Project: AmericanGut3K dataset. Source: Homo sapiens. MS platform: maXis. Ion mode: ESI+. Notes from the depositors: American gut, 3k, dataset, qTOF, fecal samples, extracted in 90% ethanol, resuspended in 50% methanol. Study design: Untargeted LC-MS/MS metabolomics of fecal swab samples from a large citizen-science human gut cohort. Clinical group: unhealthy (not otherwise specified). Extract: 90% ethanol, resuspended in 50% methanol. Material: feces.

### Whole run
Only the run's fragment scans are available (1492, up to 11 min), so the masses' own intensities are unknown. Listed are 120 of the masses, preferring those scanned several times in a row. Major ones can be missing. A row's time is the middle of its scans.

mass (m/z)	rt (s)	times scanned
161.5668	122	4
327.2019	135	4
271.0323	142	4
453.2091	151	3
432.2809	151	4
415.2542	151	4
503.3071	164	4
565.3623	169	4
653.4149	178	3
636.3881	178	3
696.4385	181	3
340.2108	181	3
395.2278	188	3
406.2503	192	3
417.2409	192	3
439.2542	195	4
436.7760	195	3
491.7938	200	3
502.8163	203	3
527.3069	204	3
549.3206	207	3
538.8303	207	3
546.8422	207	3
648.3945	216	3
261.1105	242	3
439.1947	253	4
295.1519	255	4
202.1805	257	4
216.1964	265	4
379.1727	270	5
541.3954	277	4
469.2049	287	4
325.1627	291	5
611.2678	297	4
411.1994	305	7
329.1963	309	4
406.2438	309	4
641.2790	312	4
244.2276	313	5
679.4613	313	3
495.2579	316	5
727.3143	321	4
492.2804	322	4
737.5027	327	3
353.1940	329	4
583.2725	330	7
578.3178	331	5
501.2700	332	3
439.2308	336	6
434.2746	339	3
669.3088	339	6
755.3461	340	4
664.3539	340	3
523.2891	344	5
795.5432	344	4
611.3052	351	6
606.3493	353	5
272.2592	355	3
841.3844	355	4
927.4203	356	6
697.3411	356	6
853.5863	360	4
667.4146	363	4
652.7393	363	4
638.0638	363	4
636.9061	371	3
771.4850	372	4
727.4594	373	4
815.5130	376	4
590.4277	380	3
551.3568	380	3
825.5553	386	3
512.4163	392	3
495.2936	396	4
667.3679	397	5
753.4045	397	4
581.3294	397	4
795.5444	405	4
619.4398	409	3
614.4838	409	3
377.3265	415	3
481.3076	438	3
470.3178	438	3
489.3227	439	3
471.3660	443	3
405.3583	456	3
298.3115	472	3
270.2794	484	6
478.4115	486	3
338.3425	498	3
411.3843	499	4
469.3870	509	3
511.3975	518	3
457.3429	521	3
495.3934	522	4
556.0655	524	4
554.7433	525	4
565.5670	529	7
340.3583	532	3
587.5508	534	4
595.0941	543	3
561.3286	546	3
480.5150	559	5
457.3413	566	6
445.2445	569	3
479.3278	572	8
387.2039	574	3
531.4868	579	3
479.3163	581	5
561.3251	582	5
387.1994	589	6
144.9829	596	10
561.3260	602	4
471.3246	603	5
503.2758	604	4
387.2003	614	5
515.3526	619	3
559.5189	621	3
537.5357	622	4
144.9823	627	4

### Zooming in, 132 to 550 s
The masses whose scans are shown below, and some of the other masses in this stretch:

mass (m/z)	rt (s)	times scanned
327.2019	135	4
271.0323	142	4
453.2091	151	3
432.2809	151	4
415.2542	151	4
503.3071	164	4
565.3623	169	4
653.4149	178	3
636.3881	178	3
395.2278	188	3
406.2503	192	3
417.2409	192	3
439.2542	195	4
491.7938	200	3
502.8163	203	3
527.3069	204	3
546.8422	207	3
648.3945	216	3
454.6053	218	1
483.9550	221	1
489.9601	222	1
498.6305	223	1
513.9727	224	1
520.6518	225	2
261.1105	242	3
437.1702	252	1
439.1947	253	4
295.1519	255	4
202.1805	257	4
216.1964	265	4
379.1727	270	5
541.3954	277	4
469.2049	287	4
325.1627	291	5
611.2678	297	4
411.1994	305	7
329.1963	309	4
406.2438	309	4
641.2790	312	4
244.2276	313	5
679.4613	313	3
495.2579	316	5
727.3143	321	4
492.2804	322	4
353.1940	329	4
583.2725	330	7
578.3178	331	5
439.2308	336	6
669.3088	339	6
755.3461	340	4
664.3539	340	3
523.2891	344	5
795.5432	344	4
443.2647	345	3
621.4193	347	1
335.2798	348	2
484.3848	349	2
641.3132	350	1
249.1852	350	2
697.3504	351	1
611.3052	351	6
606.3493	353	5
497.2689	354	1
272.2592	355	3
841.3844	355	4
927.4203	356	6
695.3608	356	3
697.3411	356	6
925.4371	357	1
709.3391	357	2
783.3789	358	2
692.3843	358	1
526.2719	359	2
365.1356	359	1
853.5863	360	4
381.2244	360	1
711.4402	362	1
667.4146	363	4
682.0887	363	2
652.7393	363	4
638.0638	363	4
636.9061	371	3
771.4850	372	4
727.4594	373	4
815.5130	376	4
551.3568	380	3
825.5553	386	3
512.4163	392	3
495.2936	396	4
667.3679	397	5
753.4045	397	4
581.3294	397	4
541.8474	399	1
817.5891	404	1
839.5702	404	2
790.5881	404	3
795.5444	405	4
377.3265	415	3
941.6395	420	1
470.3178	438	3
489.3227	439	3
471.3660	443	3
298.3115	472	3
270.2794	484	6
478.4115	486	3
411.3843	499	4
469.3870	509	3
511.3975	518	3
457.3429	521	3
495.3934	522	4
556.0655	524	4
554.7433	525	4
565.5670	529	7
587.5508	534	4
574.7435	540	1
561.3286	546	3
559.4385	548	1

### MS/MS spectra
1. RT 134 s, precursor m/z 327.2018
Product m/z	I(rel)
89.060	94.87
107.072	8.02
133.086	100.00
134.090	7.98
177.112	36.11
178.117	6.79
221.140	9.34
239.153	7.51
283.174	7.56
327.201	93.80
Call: [M+H]+ of C14H30O8, probably heptaethylene glycol, OCCOCCOCCOCCOCCOCCOCCO. This scan alone may not settle the call. Estimated probability 0.72.
Candidates for C14H30O8 [M+H]+, with the chance of each: heptaethylene glycol, OCCOCCOCCOCCOCCOCCOCCO: 0.72; none of these: 0.28
Peak assignments: m/z 89.060 C4H9O2+ from *CCOCCO; m/z 283.174 C12H27O7+; m/z 327.201 C14H31O8+ (precursor)

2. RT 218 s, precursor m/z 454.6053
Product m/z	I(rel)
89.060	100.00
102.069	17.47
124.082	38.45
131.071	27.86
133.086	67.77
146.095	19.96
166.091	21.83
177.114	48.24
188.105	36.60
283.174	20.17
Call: By mass alone: 89.060 C4H9O2+. Often a marker: 89.060 (polyethylene glycol unit); isomers are possible.

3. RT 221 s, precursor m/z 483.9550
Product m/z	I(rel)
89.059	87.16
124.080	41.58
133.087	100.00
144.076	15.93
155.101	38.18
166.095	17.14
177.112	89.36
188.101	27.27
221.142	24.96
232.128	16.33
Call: By mass alone: 144.076 C5H10N3O2+, 89.059 C4H9O2+. Often a marker: 89.059 (polyethylene glycol unit); isomers are possible.

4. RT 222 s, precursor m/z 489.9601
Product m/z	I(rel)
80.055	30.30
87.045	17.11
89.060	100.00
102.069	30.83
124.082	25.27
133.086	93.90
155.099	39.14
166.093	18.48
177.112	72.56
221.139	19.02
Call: By mass alone: 89.060 C4H9O2+. Often a marker: 89.060 (polyethylene glycol unit); isomers are possible.

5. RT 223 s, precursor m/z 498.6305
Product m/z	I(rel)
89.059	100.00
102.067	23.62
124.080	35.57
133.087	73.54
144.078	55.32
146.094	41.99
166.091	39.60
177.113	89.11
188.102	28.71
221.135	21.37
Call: By mass alone: 89.059 C4H9O2+. Often a marker: 89.059 (polyethylene glycol unit); isomers are possible.

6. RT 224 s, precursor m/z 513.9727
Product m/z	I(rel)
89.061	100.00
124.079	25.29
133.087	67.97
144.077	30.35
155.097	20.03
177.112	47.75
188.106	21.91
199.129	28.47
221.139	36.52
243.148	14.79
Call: By mass alone: 89.061 C4H9O2+. Often a marker: 89.061 (polyethylene glycol unit); isomers are possible.

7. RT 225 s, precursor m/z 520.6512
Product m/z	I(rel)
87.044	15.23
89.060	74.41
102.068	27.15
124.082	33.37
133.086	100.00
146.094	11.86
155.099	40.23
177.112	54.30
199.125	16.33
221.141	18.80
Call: By mass alone: 89.060 C4H9O2+, 87.044 C4H7O2+. Often a marker: 89.060 (polyethylene glycol unit); isomers are possible.

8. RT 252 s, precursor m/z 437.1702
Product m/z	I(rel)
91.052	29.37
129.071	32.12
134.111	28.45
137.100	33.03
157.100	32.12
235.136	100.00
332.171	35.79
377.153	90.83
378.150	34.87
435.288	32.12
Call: Unassigned.

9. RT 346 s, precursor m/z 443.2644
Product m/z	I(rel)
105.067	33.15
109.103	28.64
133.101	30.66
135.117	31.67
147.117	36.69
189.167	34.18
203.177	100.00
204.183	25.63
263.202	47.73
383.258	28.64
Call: Tentative composition C23H39O8+. Much of the strong signal is not assigned to this ion.

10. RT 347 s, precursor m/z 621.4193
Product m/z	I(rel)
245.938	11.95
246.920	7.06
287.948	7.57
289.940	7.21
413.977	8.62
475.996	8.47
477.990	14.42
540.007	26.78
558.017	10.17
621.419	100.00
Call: Tentative composition C30H62NaO11+. Another ion of the same compound would help confirm this.

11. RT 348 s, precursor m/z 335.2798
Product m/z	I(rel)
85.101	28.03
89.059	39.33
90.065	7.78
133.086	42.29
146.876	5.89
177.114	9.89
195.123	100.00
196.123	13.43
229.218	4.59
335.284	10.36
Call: Tentatively 2-[2-[2-(2-decoxyethoxy)ethoxy]ethoxy]ethanol, CCCCCCCCCCOCCOCCOCCOCCO or a related isomer (C18H38O5, [M+H]+). Estimated probability 0.54. Class: Organooxygen compounds.
Peak assignments: m/z 85.101 C6H13+; m/z 195.123 C8H19O5+

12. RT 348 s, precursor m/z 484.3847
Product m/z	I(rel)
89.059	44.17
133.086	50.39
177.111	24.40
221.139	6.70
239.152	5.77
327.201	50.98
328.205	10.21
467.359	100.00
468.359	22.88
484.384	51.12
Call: Tentatively CCCCCCCCCCOCCOCCOCCOCCOCCOCCOCCO or a related isomer (C24H50O8, [M+NH4]+). Estimated probability 0.57. Class: Organooxygen compounds.
Peak assignments: m/z 89.059 C4H9O2+; m/z 221.139 C10H21O5+; m/z 327.201 C14H31O8+; m/z 467.359 C24H51O8+; m/z 484.384 C24H54NO8+ (precursor)

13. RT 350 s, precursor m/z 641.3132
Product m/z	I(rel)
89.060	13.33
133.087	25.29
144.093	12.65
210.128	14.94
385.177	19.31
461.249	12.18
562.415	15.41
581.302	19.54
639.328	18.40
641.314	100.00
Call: Neutral losses: C6H12O6 to 461.249. By mass alone: 89.060 C4H9O2+. Often a marker: 89.060 (polyethylene glycol unit); isomers are possible.

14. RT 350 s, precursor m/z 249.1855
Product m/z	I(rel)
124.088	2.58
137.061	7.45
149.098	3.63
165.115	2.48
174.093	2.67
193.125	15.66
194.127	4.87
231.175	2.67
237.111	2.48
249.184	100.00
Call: Composition C16H25O2+; not identified further. This scan alone may not settle the call.

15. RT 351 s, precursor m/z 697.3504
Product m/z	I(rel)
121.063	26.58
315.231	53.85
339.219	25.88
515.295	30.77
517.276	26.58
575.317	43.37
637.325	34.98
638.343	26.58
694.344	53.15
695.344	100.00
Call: Neutral losses: C2H4O2 to 637.325.

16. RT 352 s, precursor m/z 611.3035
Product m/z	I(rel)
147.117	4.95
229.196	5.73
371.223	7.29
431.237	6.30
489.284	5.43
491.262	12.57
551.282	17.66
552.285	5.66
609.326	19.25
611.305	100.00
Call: Tentative composition C29H48NaO12+. This scan alone may not settle the call. Estimated probability 0.79.
Peak assignments: m/z 147.117 C11H15+; m/z 229.196 C17H25+; m/z 431.237 C23H36NaO6+; m/z 551.282 C27H44NaO10+; m/z 611.305 C29H48NaO12+ (precursor)

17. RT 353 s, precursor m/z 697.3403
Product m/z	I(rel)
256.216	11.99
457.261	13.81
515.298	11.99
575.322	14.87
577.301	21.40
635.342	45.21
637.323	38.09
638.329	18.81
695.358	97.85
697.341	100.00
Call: Tentative composition C33H54NaO14+. This scan alone may not settle the call. Estimated probability 0.80.
Peak assignments: m/z 457.261 C20H41O11+; m/z 575.322 C32H47O9+; m/z 577.301 C31H45O10+; m/z 635.342 C32H52NaO11+; m/z 637.323 C33H49O12+; m/z 697.341 C33H54NaO14+ (precursor)

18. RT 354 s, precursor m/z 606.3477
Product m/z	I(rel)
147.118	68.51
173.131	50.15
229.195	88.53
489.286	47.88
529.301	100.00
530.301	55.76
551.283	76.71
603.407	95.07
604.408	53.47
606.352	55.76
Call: Unassigned.

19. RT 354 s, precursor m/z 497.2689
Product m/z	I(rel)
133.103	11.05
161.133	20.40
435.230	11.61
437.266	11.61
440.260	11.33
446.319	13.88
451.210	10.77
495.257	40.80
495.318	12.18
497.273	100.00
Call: By mass alone: 161.133 C12H17+.

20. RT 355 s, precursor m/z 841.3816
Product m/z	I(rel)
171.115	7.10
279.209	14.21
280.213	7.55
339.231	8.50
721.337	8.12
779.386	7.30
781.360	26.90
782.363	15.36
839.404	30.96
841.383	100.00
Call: Tentative composition C41H54N8NaO10+. This scan alone may not settle the call. Estimated probability 0.68.
Peak assignments: m/z 171.115 C13H15+; m/z 339.231 C23H31O2+; m/z 779.386 C40H52N8NaO7+; m/z 781.360 C39H50N8NaO8+; m/z 782.363 C40H51N6NaO9+•; m/z 841.383 C41H54N8NaO10+ (precursor)

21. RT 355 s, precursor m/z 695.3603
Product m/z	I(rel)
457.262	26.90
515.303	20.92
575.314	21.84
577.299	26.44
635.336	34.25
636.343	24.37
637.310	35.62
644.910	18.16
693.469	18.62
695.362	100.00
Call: Tentative composition C36H55O13+. This scan alone may not settle the call.

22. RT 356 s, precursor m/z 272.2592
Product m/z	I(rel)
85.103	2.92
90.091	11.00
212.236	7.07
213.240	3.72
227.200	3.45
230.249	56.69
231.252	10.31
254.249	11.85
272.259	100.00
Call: Composition C16H34NO2+; not identified further. This scan alone may not settle the call. Estimated probability 0.93.
Peak assignments: m/z 90.091 C4H12NO+; m/z 212.236 C14H30N+; m/z 227.200 C14H27O2+; m/z 230.249 C14H32NO+; m/z 272.259 C16H34NO2+ (precursor)

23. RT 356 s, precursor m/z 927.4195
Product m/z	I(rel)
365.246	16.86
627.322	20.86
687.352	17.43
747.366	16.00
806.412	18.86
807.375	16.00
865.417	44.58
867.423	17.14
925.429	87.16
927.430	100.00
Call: Not annotated.

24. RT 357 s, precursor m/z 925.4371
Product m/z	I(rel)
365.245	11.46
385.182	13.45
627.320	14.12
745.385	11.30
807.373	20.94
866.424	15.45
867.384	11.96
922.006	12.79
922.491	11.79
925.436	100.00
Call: Tentative composition C44H70NaO19+. This scan alone may not settle the call. Estimated probability 0.76.
Peak assignments: m/z 385.182 C17H30NaO8+; m/z 925.436 C44H70NaO19+ (precursor)

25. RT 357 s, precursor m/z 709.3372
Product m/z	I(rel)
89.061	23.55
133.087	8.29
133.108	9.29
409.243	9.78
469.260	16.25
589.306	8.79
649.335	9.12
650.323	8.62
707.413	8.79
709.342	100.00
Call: Tentative composition C34H54NaO14+. This scan alone may not settle the call.

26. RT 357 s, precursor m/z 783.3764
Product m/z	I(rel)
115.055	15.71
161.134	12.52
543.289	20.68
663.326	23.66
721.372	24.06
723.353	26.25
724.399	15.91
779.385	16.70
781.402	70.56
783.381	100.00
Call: Neutral losses: C2H4O2 to 723.353.

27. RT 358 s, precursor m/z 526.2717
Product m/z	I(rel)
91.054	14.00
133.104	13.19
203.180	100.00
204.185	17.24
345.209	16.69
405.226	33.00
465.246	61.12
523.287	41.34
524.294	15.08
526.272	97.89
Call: By mass alone: 91.054 C7H7+.

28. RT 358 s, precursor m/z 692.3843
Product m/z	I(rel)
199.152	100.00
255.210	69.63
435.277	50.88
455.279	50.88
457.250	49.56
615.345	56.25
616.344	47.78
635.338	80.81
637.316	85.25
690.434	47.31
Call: Tentative composition C33H58NO14+. This scan alone may not settle the call.

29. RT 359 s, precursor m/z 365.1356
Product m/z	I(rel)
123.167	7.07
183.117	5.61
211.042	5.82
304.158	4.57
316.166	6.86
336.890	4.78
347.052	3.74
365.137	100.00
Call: Tentative composition C20H22NaO5+. Another ion of the same compound would help confirm this.

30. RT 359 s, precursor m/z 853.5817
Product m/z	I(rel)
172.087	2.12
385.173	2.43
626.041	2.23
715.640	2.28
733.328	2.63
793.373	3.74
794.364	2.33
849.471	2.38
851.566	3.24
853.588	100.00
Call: Tentative composition C42H86NaO15+. Another ion of the same compound would help confirm this.

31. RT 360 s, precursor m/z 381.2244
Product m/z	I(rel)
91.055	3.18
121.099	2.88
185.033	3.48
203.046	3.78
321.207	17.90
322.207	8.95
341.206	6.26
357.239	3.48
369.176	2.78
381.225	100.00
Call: Tentative composition C19H34NaO6+. This scan alone may not settle the call.

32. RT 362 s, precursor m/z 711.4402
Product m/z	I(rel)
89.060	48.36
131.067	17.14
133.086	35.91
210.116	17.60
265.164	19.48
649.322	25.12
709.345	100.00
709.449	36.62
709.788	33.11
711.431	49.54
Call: By mass alone: 89.060 C4H9O2+. Often a marker: 89.060 (polyethylene glycol unit); isomers are possible.

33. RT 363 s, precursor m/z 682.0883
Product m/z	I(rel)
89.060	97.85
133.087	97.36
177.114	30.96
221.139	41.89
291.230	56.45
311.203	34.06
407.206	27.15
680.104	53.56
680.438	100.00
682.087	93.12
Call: By mass alone: 89.060 C4H9O2+. Often a marker: 89.060 (polyethylene glycol unit); isomers are possible.

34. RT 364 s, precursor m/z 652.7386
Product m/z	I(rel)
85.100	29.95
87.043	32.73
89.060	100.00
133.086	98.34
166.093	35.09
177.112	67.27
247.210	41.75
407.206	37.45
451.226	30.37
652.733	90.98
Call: By mass alone: 89.060 C4H9O2+, 87.043 C4H7O2+. Often a marker: 89.060 (polyethylene glycol unit); isomers are possible.

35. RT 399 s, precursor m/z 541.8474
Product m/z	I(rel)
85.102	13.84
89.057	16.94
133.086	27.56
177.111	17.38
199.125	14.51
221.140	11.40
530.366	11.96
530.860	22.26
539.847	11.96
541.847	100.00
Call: By mass alone: 85.102 C6H13+.

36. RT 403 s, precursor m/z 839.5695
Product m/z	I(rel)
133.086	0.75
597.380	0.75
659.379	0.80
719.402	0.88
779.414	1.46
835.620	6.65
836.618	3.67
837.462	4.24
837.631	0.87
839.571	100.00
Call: Tentative composition C41H84NaO15+. Another ion of the same compound would help confirm this.

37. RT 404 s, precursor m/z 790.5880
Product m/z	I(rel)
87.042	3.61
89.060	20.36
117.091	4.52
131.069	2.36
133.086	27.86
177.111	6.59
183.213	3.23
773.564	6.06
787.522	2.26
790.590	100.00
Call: C39H84NO14+; most likely C39H80O14 as [M+NH4]+. No structure assigned. Estimated probability 0.86. Class: Organooxygen compounds.
Candidates for C39H80O14 [M+NH4]+, with the chance of each: CCCCCCCCCCCCCOCCOCCOCCOCCOCCOCCOCCOCCOCCOCCOCCOCCOCCO: 0.37; CC(C)CCCCCCCCCCOCCOCCOCCOCCOCCOCCOCCOCCOCCOCCOCCOCCOCCO: 0.06; none of these: 0.57
Peak assignments: m/z 89.060 C4H9O2+; m/z 117.091 C6H13O2+; m/z 773.564 C39H81O14+; m/z 790.590 C39H84NO14+ (precursor)

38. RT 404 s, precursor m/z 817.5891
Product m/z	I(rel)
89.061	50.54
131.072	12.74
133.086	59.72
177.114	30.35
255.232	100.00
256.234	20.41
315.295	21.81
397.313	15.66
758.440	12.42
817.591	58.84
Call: Unknown.

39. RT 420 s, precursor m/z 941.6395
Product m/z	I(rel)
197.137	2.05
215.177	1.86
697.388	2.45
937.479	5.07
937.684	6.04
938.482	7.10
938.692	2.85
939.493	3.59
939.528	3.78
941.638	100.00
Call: Unassigned.

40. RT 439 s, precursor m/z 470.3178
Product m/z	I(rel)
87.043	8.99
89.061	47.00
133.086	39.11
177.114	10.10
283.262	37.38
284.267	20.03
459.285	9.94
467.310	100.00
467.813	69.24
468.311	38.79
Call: By mass alone: 89.061 C4H9O2+, 87.043 C4H7O2+. Often a marker: 89.061 (polyethylene glycol unit); isomers are possible.

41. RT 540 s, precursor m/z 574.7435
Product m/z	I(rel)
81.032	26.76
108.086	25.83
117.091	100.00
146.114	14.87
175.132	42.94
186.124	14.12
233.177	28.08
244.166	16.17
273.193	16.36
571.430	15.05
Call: Unknown.

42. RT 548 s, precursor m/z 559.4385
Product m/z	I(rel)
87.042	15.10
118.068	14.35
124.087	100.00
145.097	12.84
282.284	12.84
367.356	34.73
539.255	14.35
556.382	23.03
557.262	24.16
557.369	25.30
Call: Tentative composition C35H59O5+. This scan alone may not settle the call.

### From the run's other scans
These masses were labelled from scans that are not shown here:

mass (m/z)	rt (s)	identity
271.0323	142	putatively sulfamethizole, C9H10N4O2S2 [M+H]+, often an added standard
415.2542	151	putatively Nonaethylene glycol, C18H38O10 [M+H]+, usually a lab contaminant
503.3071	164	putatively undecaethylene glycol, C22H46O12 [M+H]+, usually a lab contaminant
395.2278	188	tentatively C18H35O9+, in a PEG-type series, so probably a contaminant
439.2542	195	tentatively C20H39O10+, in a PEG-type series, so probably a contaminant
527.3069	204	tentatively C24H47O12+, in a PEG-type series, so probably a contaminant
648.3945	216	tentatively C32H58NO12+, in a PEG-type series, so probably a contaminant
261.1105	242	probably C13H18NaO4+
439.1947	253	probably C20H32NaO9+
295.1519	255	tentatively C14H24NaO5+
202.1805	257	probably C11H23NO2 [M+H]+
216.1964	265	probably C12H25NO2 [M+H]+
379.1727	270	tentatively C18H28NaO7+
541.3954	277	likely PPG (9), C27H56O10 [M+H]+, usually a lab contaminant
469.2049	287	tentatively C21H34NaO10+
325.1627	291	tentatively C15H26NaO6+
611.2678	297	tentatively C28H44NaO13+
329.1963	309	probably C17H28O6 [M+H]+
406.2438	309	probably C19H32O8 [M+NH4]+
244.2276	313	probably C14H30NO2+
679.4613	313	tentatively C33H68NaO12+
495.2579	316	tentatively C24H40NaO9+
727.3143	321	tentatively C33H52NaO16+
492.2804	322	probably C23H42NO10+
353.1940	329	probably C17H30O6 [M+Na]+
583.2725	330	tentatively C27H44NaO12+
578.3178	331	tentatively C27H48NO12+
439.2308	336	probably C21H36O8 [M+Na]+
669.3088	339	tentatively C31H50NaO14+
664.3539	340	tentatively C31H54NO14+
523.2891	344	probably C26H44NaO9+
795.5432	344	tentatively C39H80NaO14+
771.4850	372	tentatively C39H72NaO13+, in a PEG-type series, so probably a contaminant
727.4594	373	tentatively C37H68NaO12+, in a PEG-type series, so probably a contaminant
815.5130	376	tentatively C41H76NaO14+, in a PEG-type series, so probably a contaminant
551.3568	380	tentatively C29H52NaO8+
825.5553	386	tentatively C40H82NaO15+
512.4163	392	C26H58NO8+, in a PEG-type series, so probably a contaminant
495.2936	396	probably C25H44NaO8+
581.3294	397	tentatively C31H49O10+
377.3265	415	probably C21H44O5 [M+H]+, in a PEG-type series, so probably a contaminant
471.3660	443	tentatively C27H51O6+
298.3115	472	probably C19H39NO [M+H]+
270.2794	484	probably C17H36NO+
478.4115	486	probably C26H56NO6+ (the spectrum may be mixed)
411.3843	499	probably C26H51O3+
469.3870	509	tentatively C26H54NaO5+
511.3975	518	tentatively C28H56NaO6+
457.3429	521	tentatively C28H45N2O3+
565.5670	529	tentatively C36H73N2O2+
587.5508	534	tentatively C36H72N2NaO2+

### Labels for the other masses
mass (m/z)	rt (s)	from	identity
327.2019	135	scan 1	likely heptaethylene glycol, C14H30O8 [M+H]+, usually a lab contaminant
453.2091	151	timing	probably [M+K]+ of the molecule that gives 415.2542 (putatively Nonaethylene glycol), usually a lab contaminant
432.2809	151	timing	probably [M+NH4]+ of the molecule that gives 415.2542 (putatively Nonaethylene glycol), usually a lab contaminant
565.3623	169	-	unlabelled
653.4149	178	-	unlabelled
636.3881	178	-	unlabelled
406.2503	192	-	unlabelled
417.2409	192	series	probably a PEG-type polymer or detergent, one of a series with steps of C2H4O
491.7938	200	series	probably a PEG-type polymer or detergent, one of a series with steps of C2H4O
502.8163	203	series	probably a PEG-type polymer or detergent, one of a series with steps of C2H4O
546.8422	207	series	probably a PEG-type polymer or detergent, one of a series with steps of C2H4O
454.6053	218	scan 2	unlabelled
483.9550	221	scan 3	unlabelled
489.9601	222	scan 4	unlabelled
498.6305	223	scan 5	unlabelled
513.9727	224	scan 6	unlabelled
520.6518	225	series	probably a PEG-type polymer or detergent, one of a series with steps of C2H4O
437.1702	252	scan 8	unlabelled
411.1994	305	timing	probably [M+Na]+ of the molecule that gives 406.2438 (C19H32O8)
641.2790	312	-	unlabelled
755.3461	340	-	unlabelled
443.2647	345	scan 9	tentatively C23H39O8+ (the spectrum may be mixed)
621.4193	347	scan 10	tentatively C30H62NaO11+
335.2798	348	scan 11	tentatively 2-[2-[2-(2-decoxyethoxy)ethoxy]ethoxy]ethanol or an isomer, C18H38O5 [M+H]+, usually a lab contaminant
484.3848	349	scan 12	tentatively CCCCCCCCCCOCCOCCOCCOCCOCCOCCOCCO or an isomer, C24H50O8 [M+NH4]+, usually a lab contaminant
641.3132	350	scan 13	unlabelled
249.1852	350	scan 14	probably C16H25O2+
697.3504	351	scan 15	unlabelled
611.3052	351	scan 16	tentatively C29H48NaO12+
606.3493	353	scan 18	unlabelled
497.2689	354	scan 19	unlabelled
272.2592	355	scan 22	probably C16H34NO2+
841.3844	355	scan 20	tentatively C41H54N8NaO10+
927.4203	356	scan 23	unlabelled
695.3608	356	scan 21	tentatively C36H55O13+
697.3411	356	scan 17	tentatively C33H54NaO14+
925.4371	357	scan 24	tentatively C44H70NaO19+
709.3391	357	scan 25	tentatively C34H54NaO14+
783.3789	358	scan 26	unlabelled
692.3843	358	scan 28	tentatively C33H58NO14+
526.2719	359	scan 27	unlabelled
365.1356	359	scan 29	tentatively C20H22NaO5+
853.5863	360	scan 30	tentatively C42H86NaO15+
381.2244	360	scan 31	tentatively C19H34NaO6+
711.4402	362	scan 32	unlabelled
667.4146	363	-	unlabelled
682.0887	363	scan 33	unlabelled
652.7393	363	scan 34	unlabelled
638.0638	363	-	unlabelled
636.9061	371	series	probably a PEG-type polymer or detergent, one of a series with steps of C2H4O
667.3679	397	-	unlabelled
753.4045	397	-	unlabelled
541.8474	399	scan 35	unlabelled
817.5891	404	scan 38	unlabelled
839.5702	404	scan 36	tentatively C41H84NaO15+, in a PEG-type series, so probably a contaminant
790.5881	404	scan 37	probably C39H80O14 [M+NH4]+, in a PEG-type series, so probably a contaminant
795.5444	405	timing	probably [M+Na]+ of the molecule that gives 790.5881 (C39H80O14), in a PEG-type series, so probably a contaminant
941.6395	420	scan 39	unlabelled
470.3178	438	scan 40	unlabelled
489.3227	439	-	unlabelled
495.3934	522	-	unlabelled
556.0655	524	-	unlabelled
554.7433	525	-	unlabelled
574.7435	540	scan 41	unlabelled
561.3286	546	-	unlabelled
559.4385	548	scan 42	tentatively C35H59O5+

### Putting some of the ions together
- At 151 s, 3 masses probably come from one molecule, putatively Nonaethylene glycol (C18H38O10), usually a lab contaminant: 415.2542 [M+H]+, 432.2809 [M+NH4]+ and 453.2091 [M+K]+.
- At 309 s, 2 masses probably come from one molecule, C19H32O8: 406.2438 [M+NH4]+ and 411.1994 [M+Na]+.
- At 404 s, 2 masses probably come from one molecule, C39H80O14, in a PEG-type series, so probably a contaminant: 790.5881 [M+NH4]+ and 795.5444 [M+Na]+.